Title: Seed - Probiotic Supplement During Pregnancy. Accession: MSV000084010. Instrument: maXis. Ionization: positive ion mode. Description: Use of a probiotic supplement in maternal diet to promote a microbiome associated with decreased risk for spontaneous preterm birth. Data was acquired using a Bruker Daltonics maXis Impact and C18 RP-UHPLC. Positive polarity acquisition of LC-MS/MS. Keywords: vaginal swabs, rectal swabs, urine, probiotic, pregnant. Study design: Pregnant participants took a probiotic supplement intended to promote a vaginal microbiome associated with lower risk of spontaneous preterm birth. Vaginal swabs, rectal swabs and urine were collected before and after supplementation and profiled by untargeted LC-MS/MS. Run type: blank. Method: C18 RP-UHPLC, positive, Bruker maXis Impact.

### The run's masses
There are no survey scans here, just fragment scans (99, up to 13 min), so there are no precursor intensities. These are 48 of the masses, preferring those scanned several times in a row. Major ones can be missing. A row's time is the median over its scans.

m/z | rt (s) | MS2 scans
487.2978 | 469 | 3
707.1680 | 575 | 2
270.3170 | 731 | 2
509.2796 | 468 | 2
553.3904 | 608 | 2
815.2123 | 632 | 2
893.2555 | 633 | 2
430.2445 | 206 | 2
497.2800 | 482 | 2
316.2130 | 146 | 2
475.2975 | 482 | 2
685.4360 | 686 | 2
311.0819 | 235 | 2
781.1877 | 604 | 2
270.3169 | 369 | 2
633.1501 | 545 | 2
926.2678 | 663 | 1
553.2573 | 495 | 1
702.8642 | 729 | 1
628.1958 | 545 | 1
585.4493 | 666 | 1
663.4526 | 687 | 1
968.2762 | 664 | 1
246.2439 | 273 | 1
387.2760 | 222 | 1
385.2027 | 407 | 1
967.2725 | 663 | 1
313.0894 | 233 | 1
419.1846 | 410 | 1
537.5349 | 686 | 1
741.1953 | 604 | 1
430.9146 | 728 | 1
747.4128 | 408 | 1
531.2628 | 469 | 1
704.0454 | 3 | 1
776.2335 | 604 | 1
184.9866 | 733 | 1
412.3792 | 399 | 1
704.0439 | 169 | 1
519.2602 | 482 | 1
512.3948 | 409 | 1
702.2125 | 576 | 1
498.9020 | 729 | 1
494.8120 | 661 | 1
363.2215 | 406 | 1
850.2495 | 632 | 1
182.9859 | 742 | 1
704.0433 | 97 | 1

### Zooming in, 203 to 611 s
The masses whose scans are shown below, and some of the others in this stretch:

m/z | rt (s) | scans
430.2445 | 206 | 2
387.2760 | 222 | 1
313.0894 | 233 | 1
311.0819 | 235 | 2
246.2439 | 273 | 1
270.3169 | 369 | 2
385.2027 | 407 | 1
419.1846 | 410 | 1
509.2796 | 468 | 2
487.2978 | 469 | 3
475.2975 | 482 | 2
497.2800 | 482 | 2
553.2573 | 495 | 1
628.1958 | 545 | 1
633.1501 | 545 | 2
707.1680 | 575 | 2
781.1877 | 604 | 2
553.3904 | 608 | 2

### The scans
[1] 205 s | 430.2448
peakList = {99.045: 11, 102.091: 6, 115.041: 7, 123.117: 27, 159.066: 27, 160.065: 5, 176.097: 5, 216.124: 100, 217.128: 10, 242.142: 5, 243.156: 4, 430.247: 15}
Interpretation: Assigned product ions: 216.124 C10H18NO4+, 159.066 C7H11O4+, 123.117 C9H15+. [M+H]+ of C21H35NO8, probably COC(=O)CCC(=O)OCCN1C(C)(C)CC(OC(=O)CCC(=O)OC)CC1(C)C. Estimated probability 0.78. Likely class: Carboxylic acids and derivatives.
Structure candidates for C21H35NO8 [M+H]+, most likely first: COC(=O)CCC(=O)OCCN1C(C)(C)CC(OC(=O)CCC(=O)OC)CC1(C)C, p=78% | not listed, p=22%

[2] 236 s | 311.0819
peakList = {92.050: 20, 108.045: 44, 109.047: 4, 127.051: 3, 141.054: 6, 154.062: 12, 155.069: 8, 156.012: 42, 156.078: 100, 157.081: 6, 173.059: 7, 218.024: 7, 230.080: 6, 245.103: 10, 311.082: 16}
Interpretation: Assigned product ions: 156.078 C6H10N3O2+, 156.012 C6H6NO2S+, 108.045 C6H6NO+. [M+H]+ of C12H14N4O4S, probably Sulfadimethoxine, COc1cc(NS(=O)(=O)c2ccc(N)cc2)nc(OC)n1. Estimated probability 0.79. Likely class: Benzene and substituted derivatives.
Structure candidates for C12H14N4O4S [M+H]+, most likely first: Sulfadimethoxine, COc1cc(NS(=O)(=O)c2ccc(N)cc2)nc(OC)n1, p=79% | sulphamoprine, COc1cc(OC)nc(NS(=O)(=O)c2ccc(N)cc2)n1, p=9% | Sulfadoxine, COc1ncnc(NS(=O)(=O)c2ccc(N)cc2)c1OC, p=5% | not listed, p=7%

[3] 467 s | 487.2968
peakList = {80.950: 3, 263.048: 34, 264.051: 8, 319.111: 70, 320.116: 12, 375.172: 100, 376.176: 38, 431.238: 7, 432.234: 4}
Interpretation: Peaks explained: 431.238 C25H36O4P+, 375.172 C21H28O4P+, 319.111 C17H20O4P+. [M+H]+ of C29H43O4P; best candidate, uncertain: CC(C)(C)c1cc2c(c(C(C)(C)C)c1)OP(=O)(O)Oc1c(cc(C(C)(C)C)cc1C(C)(C)C)C2. Estimated probability 0.58.
Structure candidates for C29H43O4P [M+H]+, most likely first: CC(C)(C)c1cc2c(c(C(C)(C)C)c1)OP(=O)(O)Oc1c(cc(C(C)(C)C)cc1C(C)(C)C)C2, p=58% | not listed, p=42%

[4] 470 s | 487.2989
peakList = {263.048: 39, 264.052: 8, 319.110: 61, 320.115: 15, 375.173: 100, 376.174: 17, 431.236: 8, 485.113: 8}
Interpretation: [M+H]+ of C29H43O4P; best candidate, uncertain: CC(C)(C)c1cc2c(c(C(C)(C)C)c1)OP(=O)(O)Oc1c(cc(C(C)(C)C)cc1C(C)(C)C)C2. Estimated probability 0.58. Likely class: Organic phosphoric acids and derivatives.
Structure candidates for C29H43O4P [M+H]+, most likely first: CC(C)(C)c1cc2c(c(C(C)(C)C)c1)OP(=O)(O)Oc1c(cc(C(C)(C)C)cc1C(C)(C)C)C2, p=58% | not listed, p=42%

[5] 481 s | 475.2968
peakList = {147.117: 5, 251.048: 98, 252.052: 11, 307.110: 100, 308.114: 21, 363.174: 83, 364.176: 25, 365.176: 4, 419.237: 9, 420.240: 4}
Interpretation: Assigned product ions: 419.237 C24H36O4P+, 363.174 C20H28O4P+, 307.110 C16H20O4P+. [M+H]+ of C28H43O4P; best candidate, uncertain: bis(2,4-ditert-butylphenyl) hydrogen phosphate, CC(C)(C)c1ccc(OP(=O)(O)Oc2ccc(C(C)(C)C)cc2C(C)(C)C)c(C(C)(C)C)c1. Estimated probability 0.57.
Structure candidates for C28H43O4P [M+H]+, most likely first: bis(2,4-ditert-butylphenyl) hydrogen phosphate, CC(C)(C)c1ccc(OP(=O)(O)Oc2ccc(C(C)(C)C)cc2C(C)(C)C)c(C(C)(C)C)c1, p=57% | not listed, p=43%

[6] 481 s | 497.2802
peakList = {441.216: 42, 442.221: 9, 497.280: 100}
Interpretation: Elutes with scan 5, and the two masses fit one molecule, C28H43O4P, as [M+H]+ there and [M+Na]+ here. Losses from the precursor: C4H8 to 441.216. [M+Na]+ of C28H43O4P; best candidate, uncertain: bis(2,4-ditert-butylphenyl) hydrogen phosphate, CC(C)(C)c1ccc(OP(=O)(O)Oc2ccc(C(C)(C)C)cc2C(C)(C)C)c(C(C)(C)C)c1. Estimated probability 0.54. Likely class: Organic phosphoric acids and derivatives. Another ion of the same compound would help confirm this.

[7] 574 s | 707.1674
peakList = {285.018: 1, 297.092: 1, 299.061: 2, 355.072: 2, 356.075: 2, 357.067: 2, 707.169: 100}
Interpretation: Likely siloxane background ion. Estimated probability 0.95.

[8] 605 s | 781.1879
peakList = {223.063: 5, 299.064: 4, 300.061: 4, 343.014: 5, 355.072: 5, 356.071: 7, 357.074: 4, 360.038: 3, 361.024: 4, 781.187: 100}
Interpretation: Likely siloxane background ion. A better scan would help confirm this. Estimated probability 0.93.

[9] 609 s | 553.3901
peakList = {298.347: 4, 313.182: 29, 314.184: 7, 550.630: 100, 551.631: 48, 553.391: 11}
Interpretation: Tentative composition C30H58NaO5S+. A better scan would help confirm this. Some main peaks are unassigned, so the spectrum may be mixed.

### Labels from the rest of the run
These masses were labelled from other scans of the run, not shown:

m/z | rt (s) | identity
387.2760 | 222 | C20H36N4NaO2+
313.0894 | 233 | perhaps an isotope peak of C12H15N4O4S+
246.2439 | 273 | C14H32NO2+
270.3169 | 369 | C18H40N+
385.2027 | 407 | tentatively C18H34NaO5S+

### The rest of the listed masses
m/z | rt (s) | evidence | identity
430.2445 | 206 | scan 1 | likely COC(=O)CCC(=O)OCCN1C(C)(C)CC(OC(=O)CCC(=O)OC)CC1(C)C, C21H35NO8 [M+H]+, usually a lab contaminant
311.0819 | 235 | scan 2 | likely Sulfadimethoxine, C12H14N4O4S [M+H]+, often an added standard
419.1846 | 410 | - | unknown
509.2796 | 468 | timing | probably [M+Na]+ of the molecule that gives 487.2978 (C29H43O4P), usually a lab contaminant
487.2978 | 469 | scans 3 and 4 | tentatively CC(C)(C)c1cc2c(c(C(C)(C)C)c1)OP(=O)(O)Oc1c(cc(C(C)(C)C)cc1C(C)(C)C)C2, C29H43O4P [M+H]+, usually a lab contaminant
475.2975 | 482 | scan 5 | tentatively bis(2,4-ditert-butylphenyl) hydrogen phosphate, C28H43O4P [M+H]+, usually a lab contaminant
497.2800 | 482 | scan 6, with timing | probably [M+Na]+ of the molecule that gives 475.2975 (C28H43O4P), usually a lab contaminant
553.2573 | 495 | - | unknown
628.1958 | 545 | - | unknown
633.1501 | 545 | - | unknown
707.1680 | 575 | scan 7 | probably a siloxane background ion
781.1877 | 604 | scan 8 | probably a siloxane background ion
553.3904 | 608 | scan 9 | tentatively C30H58NaO5S+ (the spectrum may be mixed)

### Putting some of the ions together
- At 469 s, 2 masses probably come from one molecule, tentatively CC(C)(C)c1cc2c(c(C(C)(C)C)c1)OP(=O)(O)Oc1c(cc(C(C)(C)C)cc1C(C)(C)C)C2 (C29H43O4P), usually a lab contaminant: 487.2978 [M+H]+ and 509.2796 [M+Na]+.
- At 482 s, 2 masses probably come from one molecule, tentatively bis(2,4-ditert-butylphenyl) hydrogen phosphate (C28H43O4P), usually a lab contaminant: 475.2975 [M+H]+ and 497.2800 [M+Na]+.